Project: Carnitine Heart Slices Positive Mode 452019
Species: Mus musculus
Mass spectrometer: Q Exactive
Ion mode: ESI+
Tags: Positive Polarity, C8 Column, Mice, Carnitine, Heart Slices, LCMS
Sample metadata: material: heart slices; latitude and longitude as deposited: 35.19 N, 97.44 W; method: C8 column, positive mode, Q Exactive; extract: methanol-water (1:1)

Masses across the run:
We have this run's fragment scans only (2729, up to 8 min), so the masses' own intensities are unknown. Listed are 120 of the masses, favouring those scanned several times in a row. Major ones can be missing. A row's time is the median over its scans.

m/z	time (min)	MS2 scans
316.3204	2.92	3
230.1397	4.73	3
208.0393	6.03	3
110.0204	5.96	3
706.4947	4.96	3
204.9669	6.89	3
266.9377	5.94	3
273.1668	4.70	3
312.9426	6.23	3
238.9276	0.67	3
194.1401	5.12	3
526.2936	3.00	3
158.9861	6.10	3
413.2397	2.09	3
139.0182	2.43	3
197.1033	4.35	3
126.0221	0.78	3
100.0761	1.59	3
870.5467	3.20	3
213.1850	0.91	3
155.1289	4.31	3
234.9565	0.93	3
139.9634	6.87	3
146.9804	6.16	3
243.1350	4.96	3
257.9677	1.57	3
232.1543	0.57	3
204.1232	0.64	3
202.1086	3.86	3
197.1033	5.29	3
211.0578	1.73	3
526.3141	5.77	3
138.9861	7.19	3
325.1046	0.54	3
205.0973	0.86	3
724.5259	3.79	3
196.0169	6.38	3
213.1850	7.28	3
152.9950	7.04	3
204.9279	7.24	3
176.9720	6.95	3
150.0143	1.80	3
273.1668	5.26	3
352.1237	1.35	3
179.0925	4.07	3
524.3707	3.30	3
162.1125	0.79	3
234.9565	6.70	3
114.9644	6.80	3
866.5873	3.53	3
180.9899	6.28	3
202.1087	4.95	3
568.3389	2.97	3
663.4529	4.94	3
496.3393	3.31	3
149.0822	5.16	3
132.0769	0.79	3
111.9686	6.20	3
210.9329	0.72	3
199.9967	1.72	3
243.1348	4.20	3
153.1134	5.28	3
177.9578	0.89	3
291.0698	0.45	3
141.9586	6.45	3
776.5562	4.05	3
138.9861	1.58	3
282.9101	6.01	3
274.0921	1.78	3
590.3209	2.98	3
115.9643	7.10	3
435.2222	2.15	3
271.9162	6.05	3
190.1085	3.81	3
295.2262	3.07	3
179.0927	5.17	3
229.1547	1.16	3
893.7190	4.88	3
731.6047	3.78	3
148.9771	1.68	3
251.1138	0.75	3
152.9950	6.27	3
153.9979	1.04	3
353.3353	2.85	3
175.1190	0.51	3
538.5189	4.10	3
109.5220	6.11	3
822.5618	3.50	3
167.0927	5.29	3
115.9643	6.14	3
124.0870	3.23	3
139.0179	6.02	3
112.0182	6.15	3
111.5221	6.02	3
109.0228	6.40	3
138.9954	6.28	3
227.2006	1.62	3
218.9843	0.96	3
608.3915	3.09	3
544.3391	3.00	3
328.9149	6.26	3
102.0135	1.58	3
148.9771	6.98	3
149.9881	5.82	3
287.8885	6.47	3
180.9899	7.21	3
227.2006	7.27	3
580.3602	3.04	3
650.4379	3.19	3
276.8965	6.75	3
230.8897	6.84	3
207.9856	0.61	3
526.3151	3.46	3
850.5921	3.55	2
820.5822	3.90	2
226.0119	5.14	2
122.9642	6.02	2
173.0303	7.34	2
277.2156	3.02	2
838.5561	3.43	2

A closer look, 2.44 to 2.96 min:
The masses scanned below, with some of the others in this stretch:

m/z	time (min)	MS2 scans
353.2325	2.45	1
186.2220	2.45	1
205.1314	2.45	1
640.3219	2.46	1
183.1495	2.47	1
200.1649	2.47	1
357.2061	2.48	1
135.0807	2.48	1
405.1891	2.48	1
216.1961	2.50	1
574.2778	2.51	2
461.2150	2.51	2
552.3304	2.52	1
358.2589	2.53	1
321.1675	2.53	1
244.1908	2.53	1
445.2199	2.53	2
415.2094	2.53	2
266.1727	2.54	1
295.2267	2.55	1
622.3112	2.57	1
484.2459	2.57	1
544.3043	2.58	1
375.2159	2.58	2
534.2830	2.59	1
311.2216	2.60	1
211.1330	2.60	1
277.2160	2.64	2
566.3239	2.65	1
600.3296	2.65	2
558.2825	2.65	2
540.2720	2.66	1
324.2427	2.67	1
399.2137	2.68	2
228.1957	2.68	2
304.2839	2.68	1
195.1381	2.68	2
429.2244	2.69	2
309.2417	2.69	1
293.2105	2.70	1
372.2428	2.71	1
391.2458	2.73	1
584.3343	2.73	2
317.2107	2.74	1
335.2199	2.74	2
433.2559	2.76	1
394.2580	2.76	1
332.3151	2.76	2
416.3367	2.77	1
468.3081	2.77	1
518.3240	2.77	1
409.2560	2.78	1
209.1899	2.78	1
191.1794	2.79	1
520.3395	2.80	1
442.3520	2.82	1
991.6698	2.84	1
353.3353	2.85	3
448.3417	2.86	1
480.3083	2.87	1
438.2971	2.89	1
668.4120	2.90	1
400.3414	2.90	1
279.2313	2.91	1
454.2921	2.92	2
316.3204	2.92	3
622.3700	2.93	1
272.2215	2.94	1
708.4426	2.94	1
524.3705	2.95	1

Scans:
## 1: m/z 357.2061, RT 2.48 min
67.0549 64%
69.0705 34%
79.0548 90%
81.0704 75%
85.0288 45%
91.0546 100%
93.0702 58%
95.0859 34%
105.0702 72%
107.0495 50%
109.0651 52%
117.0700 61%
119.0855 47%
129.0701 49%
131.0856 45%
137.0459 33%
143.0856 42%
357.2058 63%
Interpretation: Formula only (level 4): ion C22H29O4+; adduct uncertain.
Annotated peaks:
  m/z 67.0549 C5H7+
  m/z 69.0705 C5H9+
  m/z 79.0548 C6H7+
  m/z 81.0704 C6H9+
  m/z 85.0288 C4H5O2+
  m/z 91.0546 C7H7+
  m/z 93.0702 C7H9+
  m/z 95.0859 C7H11+
  m/z 105.0702 C8H9+
  m/z 107.0495 C7H7O+
  m/z 109.0651 C7H9O+
  m/z 117.0700 C9H9+
  m/z 119.0855 C9H11+
  m/z 129.0701 C10H9+
  m/z 131.0856 C10H11+
  m/z 143.0856 C11H11+
  m/z 357.2058 C22H29O4+ (precursor)

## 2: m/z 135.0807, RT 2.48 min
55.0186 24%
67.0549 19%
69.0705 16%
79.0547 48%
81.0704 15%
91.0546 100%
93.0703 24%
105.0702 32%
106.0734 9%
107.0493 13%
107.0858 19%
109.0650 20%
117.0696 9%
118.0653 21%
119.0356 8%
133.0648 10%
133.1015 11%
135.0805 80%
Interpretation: Composition C9H11O+; not identified further. Estimated probability 0.99.
Annotated peaks:
  m/z 55.0186 C3H3O+ loss of C6H8
  m/z 67.0549 C5H7+ loss of C4H4O
  m/z 69.0705 C5H9+ loss of C4H2O
  m/z 79.0547 C6H7+ loss of C3H4O
  m/z 81.0704 C6H9+ loss of C3H2O
  m/z 91.0546 C7H7+ loss of C2H4O
  m/z 93.0703 C7H9+ loss of C2H2O
  m/z 105.0702 C8H9+ loss of CH2O
  m/z 107.0493 C7H7O+ loss of C2H4
  m/z 107.0858 C8H11+ loss of CO
  m/z 109.0650 C7H9O+ loss of C2H2
  m/z 117.0696 C9H9+ loss of H2O
  m/z 135.0805 C9H11O+ (precursor)

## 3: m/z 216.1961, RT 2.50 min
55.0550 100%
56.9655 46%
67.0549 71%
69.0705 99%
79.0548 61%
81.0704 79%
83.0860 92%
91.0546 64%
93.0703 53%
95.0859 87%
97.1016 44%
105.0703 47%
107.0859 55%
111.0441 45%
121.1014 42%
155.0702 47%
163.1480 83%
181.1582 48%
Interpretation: Composition C12H26NO2+; not identified further. Estimated probability 1.00.
Annotated peaks:
  m/z 55.0550 C4H7+ loss of C8H19NO2
  m/z 67.0549 C5H7+
  m/z 69.0705 C5H9+ loss of C7H17NO2
  m/z 79.0548 C6H7+
  m/z 81.0704 C6H9+
  m/z 83.0860 C6H11+ loss of C6H15NO2
  m/z 91.0546 C7H7+
  m/z 93.0703 C7H9+
  m/z 95.0859 C7H11+
  m/z 97.1016 C7H13+ loss of C5H13NO2
  m/z 105.0703 C8H9+
  m/z 107.0859 C8H11+
  m/z 121.1014 C9H13+
  m/z 163.1480 C12H19+ loss of 2 H2O + NH3
Chance of each structure for C12H25NO2 [M+H]+:
  12-hydroxydodecanamide, NC(=O)CCCCCCCCCCCO 0.14
  3-hydroxydodecanamide, CCCCCCCCCC(O)CC(N)=O 0.07
  other 0.79

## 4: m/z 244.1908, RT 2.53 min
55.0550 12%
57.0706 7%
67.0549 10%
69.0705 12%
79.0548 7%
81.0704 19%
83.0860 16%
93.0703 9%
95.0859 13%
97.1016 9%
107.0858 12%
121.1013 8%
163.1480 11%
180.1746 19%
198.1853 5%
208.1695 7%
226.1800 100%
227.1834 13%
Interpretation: Ion C13H26NO3+, likely [M+H]+ of C13H25NO3; structure open. Estimated probability 0.97. Class: Fatty Acyls.
Annotated peaks:
  m/z 55.0550 C4H7+ loss of C9H19NO3
  m/z 57.0706 C4H9+ loss of C9H17NO3
  m/z 67.0549 C5H7+ loss of C8H19NO3
  m/z 69.0705 C5H9+ loss of C8H17NO3
  m/z 79.0548 C6H7+
  m/z 81.0704 C6H9+ loss of C7H17NO3
  m/z 83.0860 C6H11+ loss of C7H15NO3
  m/z 93.0703 C7H9+
  m/z 95.0859 C7H11+ loss of C6H15NO3
  m/z 97.1016 C7H13+ loss of C6H13NO3
  m/z 107.0858 C8H11+
  m/z 121.1013 C9H13+
  m/z 163.1480 C12H19+
  m/z 180.1746 C12H22N+ loss of CH2O2 + H2O
  m/z 198.1853 C12H24NO+ loss of CH2O2
  m/z 208.1695 C13H22NO+ loss of 2 H2O
  m/z 226.1800 C13H24NO2+ loss of H2O
Chance of each structure for C13H25NO3 [M+H]+:
  13-amino-13-oxotridecanoic acid, NC(=O)CCCCCCCCCCCC(=O)O (in silico) 0.21
  other 0.79

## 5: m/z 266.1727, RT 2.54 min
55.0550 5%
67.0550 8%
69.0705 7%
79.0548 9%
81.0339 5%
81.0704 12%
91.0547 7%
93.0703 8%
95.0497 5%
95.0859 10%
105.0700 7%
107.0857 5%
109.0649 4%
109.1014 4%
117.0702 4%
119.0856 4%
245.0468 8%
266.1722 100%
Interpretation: Appears at about the same time as scan 4, and the two masses fit one molecule, C13H25NO3, as [M+H]+ there and [M+Na]+ here. The ion is then C13H25NNaO3+.
Annotated peaks:
  m/z 55.0550 C4H7+
  m/z 67.0550 C5H7+ loss of C8H18NNaO3
  m/z 69.0705 C5H9+ loss of C8H16NNaO3
  m/z 79.0548 C6H7+
  m/z 81.0339 C5H5O+
  m/z 81.0704 C6H9+ loss of C7H16NNaO3
  m/z 91.0547 C7H7+
  m/z 93.0703 C7H9+
  m/z 95.0497 C6H7O+
  m/z 95.0859 C7H11+ loss of C6H14NNaO3
  m/z 105.0700 C8H9+
  m/z 107.0857 C8H11+
  m/z 109.0649 C7H9O+
  m/z 109.1014 C8H13+ loss of C5H12NNaO3
  m/z 117.0702 C9H9+
  m/z 119.0856 C9H11+
  m/z 266.1722 C13H25NNaO3+ (precursor)

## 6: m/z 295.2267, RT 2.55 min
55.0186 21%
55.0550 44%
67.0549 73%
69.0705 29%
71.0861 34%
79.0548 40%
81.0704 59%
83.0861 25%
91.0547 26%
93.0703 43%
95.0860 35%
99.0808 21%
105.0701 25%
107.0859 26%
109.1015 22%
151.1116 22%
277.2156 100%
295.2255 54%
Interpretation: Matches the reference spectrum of FA 18:3;O: C18H30O3, ion [M+H]+. Only the carbons, unsaturation and extra oxygens of the chain are known. (fatty acid).
Annotated peaks:
  m/z 55.0550 C4H7+
  m/z 67.0549 C5H7+
  m/z 69.0705 C5H9+
  m/z 71.0861 C5H11+
  m/z 79.0548 C6H7+
  m/z 81.0704 C6H9+
  m/z 83.0861 C6H11+
  m/z 91.0547 C7H7+
  m/z 93.0703 C7H9+
  m/z 95.0860 C7H11+
  m/z 99.0808 C6H11O+ loss of C12H20O2
  m/z 105.0701 C8H9+ loss of C10H22O3
  m/z 107.0859 C8H11+ loss of C10H20O3
  m/z 109.1015 C8H13+ loss of C10H18O3
  m/z 151.1116 C10H15O+ loss of C8H16O2
  m/z 295.2255 C18H31O3+ (precursor)

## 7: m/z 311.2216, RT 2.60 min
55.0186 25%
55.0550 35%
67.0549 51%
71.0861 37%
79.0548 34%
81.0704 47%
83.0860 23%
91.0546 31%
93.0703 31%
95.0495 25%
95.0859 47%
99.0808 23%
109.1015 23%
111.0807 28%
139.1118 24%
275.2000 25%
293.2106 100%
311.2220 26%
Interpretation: Composition C18H31O4+; not identified further. Estimated probability 1.00.
Annotated peaks:
  m/z 55.0186 C3H3O+
  m/z 55.0550 C4H7+
  m/z 67.0549 C5H7+
  m/z 71.0861 C5H11+
  m/z 79.0548 C6H7+
  m/z 81.0704 C6H9+
  m/z 83.0860 C6H11+
  m/z 91.0546 C7H7+
  m/z 93.0703 C7H9+
  m/z 95.0495 C6H7O+
  m/z 95.0859 C7H11+
  m/z 99.0808 C6H11O+
  m/z 109.1015 C8H13+
  m/z 111.0807 C7H11O+
  m/z 139.1118 C9H15O+ loss of C9H16O3
  m/z 293.2106 C18H29O3+ loss of H2O
  m/z 311.2220 C18H31O4+ (precursor)

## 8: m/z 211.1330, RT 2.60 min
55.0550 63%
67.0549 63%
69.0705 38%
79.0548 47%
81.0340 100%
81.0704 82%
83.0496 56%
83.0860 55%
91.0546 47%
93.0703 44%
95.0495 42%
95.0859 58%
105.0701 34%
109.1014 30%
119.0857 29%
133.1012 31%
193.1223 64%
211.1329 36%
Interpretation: Composition C12H19O3+; not identified further. Estimated probability 1.00.
Annotated peaks:
  m/z 55.0550 C4H7+ loss of C8H12O3
  m/z 67.0549 C5H7+ loss of C7H12O3
  m/z 69.0705 C5H9+ loss of C7H10O3
  m/z 79.0548 C6H7+ loss of C6H12O3
  m/z 81.0340 C5H5O+ loss of C7H14O2
  m/z 81.0704 C6H9+ loss of C6H10O3
  m/z 83.0496 C5H7O+ loss of C7H12O2
  m/z 83.0860 C6H11+ loss of C6H8O3
  m/z 91.0546 C7H7+ loss of C5H12O3
  m/z 93.0703 C7H9+ loss of C5H10O3
  m/z 95.0495 C6H7O+ loss of C6H12O2
  m/z 95.0859 C7H11+ loss of C5H8O3
  m/z 105.0701 C8H9+ loss of C4H10O3
  m/z 109.1014 C8H13+ loss of C4H6O3
  m/z 119.0857 C9H11+ loss of C3H8O3
  m/z 133.1012 C10H13+ loss of C2H6O3
  m/z 193.1223 C12H17O2+ loss of H2O
  m/z 211.1329 C12H19O3+ (precursor)
Chance of each structure for C12H18O3 [M+H]+:
  2-furan-octanoic acid, O=C(O)CCCCCCCc1ccco1 0.26
  other 0.74

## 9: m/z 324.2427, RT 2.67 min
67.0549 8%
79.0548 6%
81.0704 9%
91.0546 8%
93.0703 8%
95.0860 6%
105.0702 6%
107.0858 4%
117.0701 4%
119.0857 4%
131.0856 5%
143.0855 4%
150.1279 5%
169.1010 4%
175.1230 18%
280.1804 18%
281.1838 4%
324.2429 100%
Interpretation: [M+H]+ of C21H29N3, probably 4-[4-(diethylamino)benzenecarboximidoyl]-N,N-diethylaniline, CCN(CC)c1ccc(C(=N)c2ccc(N(CC)CC)cc2)cc1. Estimated probability 0.77.
Annotated peaks:
  m/z 67.0549 C5H7+
  m/z 79.0548 C6H7+
  m/z 81.0704 C6H9+
  m/z 91.0546 C7H7+
  m/z 93.0703 C7H9+
  m/z 95.0860 C7H11+
  m/z 105.0702 C8H9+
  m/z 107.0858 C8H11+
  m/z 117.0701 C9H9+
  m/z 119.0857 C9H11+
  m/z 131.0856 C10H11+ loss of C11H19N3
  m/z 143.0855 C11H11+ loss of C10H19N3
  m/z 150.1279 C10H16N+ loss of C11H14N2
  m/z 169.1010 C13H13+ loss of C8H17N3
  m/z 175.1230 C11H15N2+ loss of C10H15N
  m/z 280.1804 C18H22N3+ loss of C3H8
  m/z 324.2429 C21H30N3+ (precursor)
Chance of each structure for C21H29N3 [M+H]+:
  4-[4-(diethylamino)benzenecarboximidoyl]-N,N-diethylaniline, CCN(CC)c1ccc(C(=N)c2ccc(N(CC)CC)cc2)cc1 0.77
  other 0.23

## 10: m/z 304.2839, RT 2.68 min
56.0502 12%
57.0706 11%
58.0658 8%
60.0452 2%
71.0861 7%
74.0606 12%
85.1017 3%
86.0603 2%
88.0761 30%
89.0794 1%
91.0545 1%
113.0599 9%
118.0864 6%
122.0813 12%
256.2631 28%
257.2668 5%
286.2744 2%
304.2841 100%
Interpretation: Composition C17H38NO3+; not identified further. Estimated probability 0.98. Class: Organonitrogen compounds.
Annotated peaks:
  m/z 56.0502 C3H6N+
  m/z 57.0706 C4H9+
  m/z 58.0658 C3H8N+
  m/z 60.0452 C2H6NO+
  m/z 71.0861 C5H11+
  m/z 74.0606 C3H8NO+
  m/z 85.1017 C6H13+
  m/z 86.0603 C4H8NO+
  m/z 88.0761 C4H10NO+
  m/z 113.0599 C6H9O2+
  m/z 118.0864 C5H12NO2+ loss of C12H26O
  m/z 122.0813 C4H12NO3+ loss of C13H26
  m/z 256.2631 C16H34NO+ loss of CH4O2
  m/z 286.2744 C17H36NO2+ loss of H2O
  m/z 304.2841 C17H38NO3+ (precursor)

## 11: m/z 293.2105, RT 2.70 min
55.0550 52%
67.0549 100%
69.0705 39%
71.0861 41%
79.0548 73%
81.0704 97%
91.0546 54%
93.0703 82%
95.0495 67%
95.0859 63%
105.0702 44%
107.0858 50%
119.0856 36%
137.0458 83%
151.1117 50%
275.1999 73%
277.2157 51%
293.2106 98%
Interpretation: Composition C18H29O3+; not identified further. Estimated probability 1.00. Class: Fatty Acyls.
Annotated peaks:
  m/z 55.0550 C4H7+
  m/z 67.0549 C5H7+
  m/z 69.0705 C5H9+
  m/z 71.0861 C5H11+
  m/z 79.0548 C6H7+
  m/z 81.0704 C6H9+
  m/z 91.0546 C7H7+
  m/z 93.0703 C7H9+
  m/z 95.0495 C6H7O+ loss of C12H22O2
  m/z 95.0859 C7H11+ loss of C11H18O3
  m/z 105.0702 C8H9+ loss of C10H20O3
  m/z 107.0858 C8H11+ loss of C10H18O3
  m/z 119.0856 C9H11+ loss of C9H18O3
  m/z 151.1117 C10H15O+ loss of C8H14O2
  m/z 293.2106 C18H29O3+ (precursor)

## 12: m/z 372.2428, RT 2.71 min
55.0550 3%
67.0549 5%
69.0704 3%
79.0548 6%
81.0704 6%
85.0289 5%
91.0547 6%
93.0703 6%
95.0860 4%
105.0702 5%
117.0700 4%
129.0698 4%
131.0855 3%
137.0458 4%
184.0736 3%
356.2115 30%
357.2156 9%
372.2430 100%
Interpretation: Fragments with one fitting formula: 131.0855 C10H11+, 129.0698 C10H9+, 117.0700 C9H9+, 105.0702 C8H9+, 95.0860 C7H11+, 93.0703 C7H9+, 91.0547 C7H7+, 85.0289 C4H5O2+, 81.0704 C6H9+, 79.0548 C6H7+, 69.0704 C5H9+, 67.0549 C5H7+, 55.0550 C4H7+. Possible markers: 91.0547 (benzyl or tropylium). No formula scored well. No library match.

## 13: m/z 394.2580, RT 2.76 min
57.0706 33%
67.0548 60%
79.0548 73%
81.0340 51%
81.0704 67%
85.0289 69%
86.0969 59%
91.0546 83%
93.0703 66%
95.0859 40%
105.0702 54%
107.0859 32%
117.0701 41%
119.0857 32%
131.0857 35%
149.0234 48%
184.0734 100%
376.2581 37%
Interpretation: Level 3: CAR 15:4;O | C22H35NO5 | [M+H]+.
Annotated peaks:
  m/z 57.0706 C4H9+
  m/z 67.0548 C5H7+
  m/z 79.0548 C6H7+
  m/z 81.0340 C5H5O+
  m/z 81.0704 C6H9+
  m/z 85.0289 C4H5O2+
  m/z 86.0969 C5H12N+
  m/z 91.0546 C7H7+
  m/z 93.0703 C7H9+
  m/z 95.0859 C7H11+
  m/z 105.0702 C8H9+
  m/z 107.0859 C8H11+
  m/z 117.0701 C9H9+
  m/z 119.0857 C9H11+
  m/z 131.0857 C10H11+
  m/z 149.0234 C8H5O3+

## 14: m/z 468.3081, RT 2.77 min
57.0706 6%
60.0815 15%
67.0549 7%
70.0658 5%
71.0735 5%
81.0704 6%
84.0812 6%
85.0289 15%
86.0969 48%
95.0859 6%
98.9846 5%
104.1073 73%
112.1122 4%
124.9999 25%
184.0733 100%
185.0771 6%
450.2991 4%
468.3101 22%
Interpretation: Lipid: LPC 14:0 (C22H46NO7P, [M+H]+). Branching and the place of the chain on the backbone are not determined.
Annotated peaks:
  m/z 57.0706 C4H9+
  m/z 60.0815 C3H10N+
  m/z 67.0549 C5H7+
  m/z 70.0658 C4H8N+
  m/z 81.0704 C6H9+
  m/z 84.0812 C5H10N+
  m/z 85.0289 C4H5O2+
  m/z 86.0969 C5H12N+
  m/z 95.0859 C7H11+
  m/z 98.9846 H4O4P+
  m/z 104.1073 C5H14NO+
  m/z 112.1122 C7H14N+
  m/z 124.9999 C2H6O4P+
  m/z 184.0733 C5H15NO4P+
  m/z 450.2991 C22H45NO6P+ loss of H2O
  m/z 468.3101 C22H47NO7P+ (precursor)

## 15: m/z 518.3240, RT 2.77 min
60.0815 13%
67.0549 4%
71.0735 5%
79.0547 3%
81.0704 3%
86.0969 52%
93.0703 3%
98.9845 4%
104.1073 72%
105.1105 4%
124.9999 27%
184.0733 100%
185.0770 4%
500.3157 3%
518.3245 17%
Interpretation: [M+H]+ of LPC 18:3, C26H48NO7P (rule-based lipid annotation).
Annotated peaks:
  m/z 60.0815 C3H10N+
  m/z 86.0969 C5H12N+
  m/z 104.1073 C5H14NO+
  m/z 124.9999 C2H6O4P+
  m/z 184.0733 C5H15NO4P+
  m/z 518.3245 C26H49NO7P+ (precursor)

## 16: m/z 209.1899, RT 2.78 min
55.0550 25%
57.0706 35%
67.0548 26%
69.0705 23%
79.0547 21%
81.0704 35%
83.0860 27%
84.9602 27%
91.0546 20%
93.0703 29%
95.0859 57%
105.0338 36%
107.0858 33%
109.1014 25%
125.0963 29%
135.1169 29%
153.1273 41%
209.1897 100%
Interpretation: Composition C14H25O+; not identified further. Estimated probability 1.00.
Annotated peaks:
  m/z 55.0550 C4H7+ loss of C10H18O
  m/z 57.0706 C4H9+ loss of C10H16O
  m/z 67.0548 C5H7+ loss of C9H18O
  m/z 69.0705 C5H9+ loss of C9H16O
  m/z 79.0547 C6H7+ loss of C8H18O
  m/z 81.0704 C6H9+ loss of C8H16O
  m/z 83.0860 C6H11+ loss of C8H14O
  m/z 91.0546 C7H7+
  m/z 93.0703 C7H9+ loss of C7H16O
  m/z 95.0859 C7H11+ loss of C7H14O
  m/z 107.0858 C8H11+ loss of C6H14O
  m/z 109.1014 C8H13+ loss of C6H12O
  m/z 125.0963 C8H13O+ loss of C6H12
  m/z 135.1169 C10H15+ loss of C4H10O
  m/z 153.1273 C10H17O+ loss of C4H8
  m/z 209.1897 C14H25O+ (precursor)

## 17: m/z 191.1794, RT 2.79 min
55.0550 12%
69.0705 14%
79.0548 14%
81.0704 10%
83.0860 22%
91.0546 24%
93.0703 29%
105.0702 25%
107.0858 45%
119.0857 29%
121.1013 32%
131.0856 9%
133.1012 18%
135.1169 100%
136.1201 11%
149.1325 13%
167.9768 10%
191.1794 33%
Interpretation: Composition C14H23+; not identified further. Estimated probability 1.00.
Annotated peaks:
  m/z 55.0550 C4H7+ loss of C10H16
  m/z 69.0705 C5H9+ loss of C9H14
  m/z 79.0548 C6H7+ loss of C8H16
  m/z 81.0704 C6H9+ loss of C8H14
  m/z 83.0860 C6H11+ loss of C8H12
  m/z 91.0546 C7H7+ loss of C7H16
  m/z 93.0703 C7H9+ loss of C7H14
  m/z 105.0702 C8H9+ loss of C6H14
  m/z 107.0858 C8H11+ loss of C6H12
  m/z 119.0857 C9H11+ loss of C5H12
  m/z 121.1013 C9H13+ loss of C5H10
  m/z 133.1012 C10H13+ loss of C4H10
  m/z 135.1169 C10H15+ loss of C4H8
  m/z 149.1325 C11H17+ loss of C3H6
  m/z 191.1794 C14H23+ (precursor)

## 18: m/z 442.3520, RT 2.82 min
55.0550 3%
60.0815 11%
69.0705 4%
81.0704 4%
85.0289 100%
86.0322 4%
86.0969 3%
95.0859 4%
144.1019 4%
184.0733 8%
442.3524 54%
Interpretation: acylcarnitine; CAR 18:1;O; C25H47NO5; [M+H]+.
Annotated peaks:
  m/z 60.0815 C3H10N+
  m/z 81.0704 C6H9+
  m/z 85.0289 C4H5O2+
  m/z 442.3524 C25H48NO5+ (precursor)

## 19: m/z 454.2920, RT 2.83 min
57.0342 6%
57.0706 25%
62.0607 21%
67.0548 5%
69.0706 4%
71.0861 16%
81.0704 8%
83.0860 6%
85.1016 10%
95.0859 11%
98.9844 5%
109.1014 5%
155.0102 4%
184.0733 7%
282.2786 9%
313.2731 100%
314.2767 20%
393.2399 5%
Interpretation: Composition C21H45NO7P+; not identified further.

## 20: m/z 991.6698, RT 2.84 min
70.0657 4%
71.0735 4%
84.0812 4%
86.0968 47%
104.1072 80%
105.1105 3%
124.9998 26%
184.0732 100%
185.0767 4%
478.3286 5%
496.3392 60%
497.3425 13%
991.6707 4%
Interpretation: Composition C48H101N2O14P2+; not identified further. Estimated probability 0.98. Class: Glycerophospholipids.
Annotated peaks:
  m/z 86.0968 C5H12N+
  m/z 104.1072 C5H14NO+
  m/z 124.9998 C2H6O4P+
  m/z 184.0732 C5H15NO4P+
  m/z 478.3286 C24H49NO6P+
  m/z 991.6707 C48H101N2O14P2+ (precursor)

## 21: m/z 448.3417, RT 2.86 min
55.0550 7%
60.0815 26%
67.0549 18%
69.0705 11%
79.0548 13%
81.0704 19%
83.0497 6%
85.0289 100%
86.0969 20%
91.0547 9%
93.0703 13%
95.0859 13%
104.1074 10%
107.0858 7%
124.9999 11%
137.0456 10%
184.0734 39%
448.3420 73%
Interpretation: Fragments with one fitting formula: 107.0858 C8H11+, 104.1074 C5H14NO+, 95.0859 C7H11+, 93.0703 C7H9+, 91.0547 C7H7+, 86.0969 C5H12N+, 85.0289 C4H5O2+, 83.0497 C5H7O+, 81.0704 C6H9+, 79.0548 C6H7+, 69.0705 C5H9+, 67.0549 C5H7+, 60.0815 C3H10N+, 55.0550 C4H7+. Possible markers: 85.0289 (the acylcarnitine marker). No formula scored well. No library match.

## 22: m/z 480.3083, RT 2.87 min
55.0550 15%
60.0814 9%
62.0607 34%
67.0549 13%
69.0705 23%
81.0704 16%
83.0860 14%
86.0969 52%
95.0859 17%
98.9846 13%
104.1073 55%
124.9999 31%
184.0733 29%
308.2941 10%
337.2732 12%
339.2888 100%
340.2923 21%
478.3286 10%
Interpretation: Comes out with scan 18, and the two masses fit one molecule, C25H47NO5, as [M+H]+ there and [M+K]+ here. Without that clue: Composition C23H47NO7P+; not identified further. Estimated probability 1.00. Class: Glycerophospholipids.
Annotated peaks:
  m/z 55.0550 C4H7+
  m/z 60.0814 C3H10N+
  m/z 62.0607 C2H8NO+
  m/z 67.0549 C5H7+
  m/z 69.0705 C5H9+
  m/z 81.0704 C6H9+
  m/z 83.0860 C6H11+
  m/z 86.0969 C5H12N+
  m/z 95.0859 C7H11+
  m/z 98.9846 H4O4P+
  m/z 104.1073 C5H14NO+
  m/z 124.9999 C2H6O4P+
  m/z 184.0733 C5H15NO4P+
  m/z 337.2732 C21H37O3+
  m/z 339.2888 C21H39O3+ loss of C2H8NO4P

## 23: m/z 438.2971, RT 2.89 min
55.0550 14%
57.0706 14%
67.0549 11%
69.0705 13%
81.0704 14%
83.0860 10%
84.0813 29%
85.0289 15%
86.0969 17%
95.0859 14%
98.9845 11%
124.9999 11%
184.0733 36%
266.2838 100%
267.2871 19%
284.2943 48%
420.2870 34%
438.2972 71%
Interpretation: Likely the lipid LPE O-16:1 (C21H44NO6P, [M+H]+). Estimated probability 0.76.
Annotated peaks:
  m/z 55.0550 C4H7+
  m/z 57.0706 C4H9+
  m/z 67.0549 C5H7+
  m/z 69.0705 C5H9+
  m/z 81.0704 C6H9+
  m/z 83.0860 C6H11+
  m/z 84.0813 C5H10N+
  m/z 85.0289 C4H5O2+
  m/z 86.0969 C5H12N+
  m/z 95.0859 C7H11+
  m/z 98.9845 H4O4P+
  m/z 124.9999 C2H6O4P+
  m/z 184.0733 C5H15NO4P+
  m/z 266.2838 C18H36N+ loss of C3H9O6P
  m/z 284.2943 C18H38NO+ loss of C3H7O5P
  m/z 420.2870 C21H43NO5P+ loss of H2O
  m/z 438.2972 C21H45NO6P+ (precursor)

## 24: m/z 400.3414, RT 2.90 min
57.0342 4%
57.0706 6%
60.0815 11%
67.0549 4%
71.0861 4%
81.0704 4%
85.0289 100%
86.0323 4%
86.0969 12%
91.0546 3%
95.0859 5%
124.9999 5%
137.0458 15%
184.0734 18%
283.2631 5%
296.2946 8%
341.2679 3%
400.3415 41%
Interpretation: acylcarnitine; CAR 16:0; C23H45NO4; [M+H]+.
Annotated peaks:
  m/z 57.0706 C4H9+
  m/z 60.0815 C3H10N+
  m/z 67.0549 C5H7+
  m/z 71.0861 C5H11+
  m/z 81.0704 C6H9+
  m/z 85.0289 C4H5O2+
  m/z 86.0969 C5H12N+
  m/z 95.0859 C7H11+
  m/z 283.2631 C18H35O2+ loss of C5H11NO2
  m/z 296.2946 C19H38NO+ loss of C4H8O3
  m/z 400.3415 C23H46NO4+ (precursor)

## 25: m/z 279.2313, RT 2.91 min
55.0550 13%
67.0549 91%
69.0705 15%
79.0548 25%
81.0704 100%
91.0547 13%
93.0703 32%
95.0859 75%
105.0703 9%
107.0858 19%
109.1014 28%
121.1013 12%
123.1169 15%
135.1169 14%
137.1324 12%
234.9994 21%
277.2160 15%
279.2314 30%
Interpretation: Composition C18H31O2+; not identified further. Estimated probability 1.00. Class: Fatty Acyls.
Annotated peaks:
  m/z 55.0550 C4H7+
  m/z 67.0549 C5H7+
  m/z 69.0705 C5H9+
  m/z 79.0548 C6H7+
  m/z 81.0704 C6H9+ loss of C12H22O2
  m/z 91.0547 C7H7+ loss of C11H24O2
  m/z 93.0703 C7H9+ loss of C11H22O2
  m/z 95.0859 C7H11+ loss of C11H20O2
  m/z 105.0703 C8H9+ loss of C10H22O2
  m/z 107.0858 C8H11+ loss of C10H20O2
  m/z 109.1014 C8H13+ loss of C10H18O2
  m/z 121.1013 C9H13+ loss of C9H18O2
  m/z 123.1169 C9H15+ loss of C9H16O2
  m/z 135.1169 C10H15+ loss of C8H16O2
  m/z 137.1324 C10H17+ loss of C8H14O2
  m/z 279.2314 C18H31O2+ (precursor)

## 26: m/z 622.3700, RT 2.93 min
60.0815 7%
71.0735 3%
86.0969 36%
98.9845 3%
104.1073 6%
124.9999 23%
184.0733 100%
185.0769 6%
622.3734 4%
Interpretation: Composition C30H57NO10P+; not identified further. Estimated probability 0.97. Class: Glycerophospholipids.
Annotated peaks:
  m/z 60.0815 C3H10N+
  m/z 86.0969 C5H12N+
  m/z 104.1073 C5H14NO+
  m/z 124.9999 C2H6O4P+
  m/z 184.0733 C5H15NO4P+
  m/z 622.3734 C30H57NO10P+ (precursor)

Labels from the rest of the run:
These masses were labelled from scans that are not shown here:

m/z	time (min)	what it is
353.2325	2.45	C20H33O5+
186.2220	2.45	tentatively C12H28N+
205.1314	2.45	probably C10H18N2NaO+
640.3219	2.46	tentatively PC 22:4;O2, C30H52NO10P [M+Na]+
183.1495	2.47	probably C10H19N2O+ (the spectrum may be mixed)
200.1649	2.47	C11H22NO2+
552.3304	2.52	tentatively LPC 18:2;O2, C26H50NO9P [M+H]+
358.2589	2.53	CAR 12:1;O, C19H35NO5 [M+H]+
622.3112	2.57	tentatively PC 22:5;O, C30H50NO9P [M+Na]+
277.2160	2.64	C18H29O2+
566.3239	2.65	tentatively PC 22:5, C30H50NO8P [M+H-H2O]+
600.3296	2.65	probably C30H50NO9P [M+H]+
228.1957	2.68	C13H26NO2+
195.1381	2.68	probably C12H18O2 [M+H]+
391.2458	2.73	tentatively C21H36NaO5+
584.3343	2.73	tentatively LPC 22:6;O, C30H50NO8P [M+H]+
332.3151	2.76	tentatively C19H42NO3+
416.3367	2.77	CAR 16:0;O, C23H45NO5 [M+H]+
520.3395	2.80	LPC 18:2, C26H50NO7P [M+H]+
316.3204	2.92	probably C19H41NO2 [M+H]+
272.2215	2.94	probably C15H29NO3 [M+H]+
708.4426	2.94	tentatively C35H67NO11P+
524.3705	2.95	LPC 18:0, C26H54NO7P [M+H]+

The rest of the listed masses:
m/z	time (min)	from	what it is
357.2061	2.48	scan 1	C22H29O4+
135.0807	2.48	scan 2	C9H11O+
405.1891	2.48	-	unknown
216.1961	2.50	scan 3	C12H26NO2+
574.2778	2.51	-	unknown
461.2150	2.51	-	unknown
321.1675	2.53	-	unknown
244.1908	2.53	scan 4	probably C13H25NO3 [M+H]+
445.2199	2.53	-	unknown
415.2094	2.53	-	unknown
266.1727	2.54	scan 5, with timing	probably [M+Na]+ of the molecule that gives 244.1908 (C13H25NO3)
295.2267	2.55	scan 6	putatively FA 18:3;O, C18H30O3 [M+H]+
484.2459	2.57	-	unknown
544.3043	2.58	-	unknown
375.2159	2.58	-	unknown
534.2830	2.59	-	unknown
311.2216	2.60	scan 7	C18H31O4+
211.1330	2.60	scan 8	C12H19O3+
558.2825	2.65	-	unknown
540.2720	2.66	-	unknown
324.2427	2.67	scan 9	likely 4-[4-(diethylamino)benzenecarboximidoyl]-N,N-diethylaniline, C21H29N3 [M+H]+, usually a lab contaminant
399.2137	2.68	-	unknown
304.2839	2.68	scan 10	C17H38NO3+
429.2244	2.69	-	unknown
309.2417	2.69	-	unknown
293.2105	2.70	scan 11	C18H29O3+
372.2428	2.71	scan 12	unknown
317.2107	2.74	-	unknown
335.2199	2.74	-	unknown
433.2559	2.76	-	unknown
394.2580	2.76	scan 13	CAR 15:4;O, C22H35NO5 [M+H]+
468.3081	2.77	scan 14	LPC 14:0, C22H46NO7P [M+H]+
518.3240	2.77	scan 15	LPC 18:3, C26H48NO7P [M+H]+
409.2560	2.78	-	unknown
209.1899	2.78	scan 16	C14H25O+
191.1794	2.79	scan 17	C14H23+
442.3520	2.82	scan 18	CAR 18:1;O, C25H47NO5 [M+H]+
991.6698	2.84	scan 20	C48H101N2O14P2+
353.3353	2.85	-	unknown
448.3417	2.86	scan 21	unknown
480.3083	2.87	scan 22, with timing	C23H47NO7P+, though it may just be [M+K]+ of the molecule that gives 442.3520 (CAR 18:1;O)
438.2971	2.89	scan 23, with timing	likely LPE O-16:1, C21H44NO6P [M+H]+, though it may just be [M+K]+ of the molecule that gives 400.3414 (CAR 16:0)
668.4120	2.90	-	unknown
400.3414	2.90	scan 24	CAR 16:0, C23H45NO4 [M+H]+
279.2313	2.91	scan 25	C18H31O2+
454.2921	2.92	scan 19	probably C21H45NO7P+
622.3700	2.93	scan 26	C30H57NO10P+

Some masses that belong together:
- At 2.53 min, 2 masses probably come from one molecule, C13H25NO3: 244.1908 [M+H]+ and 266.1727 [M+Na]+.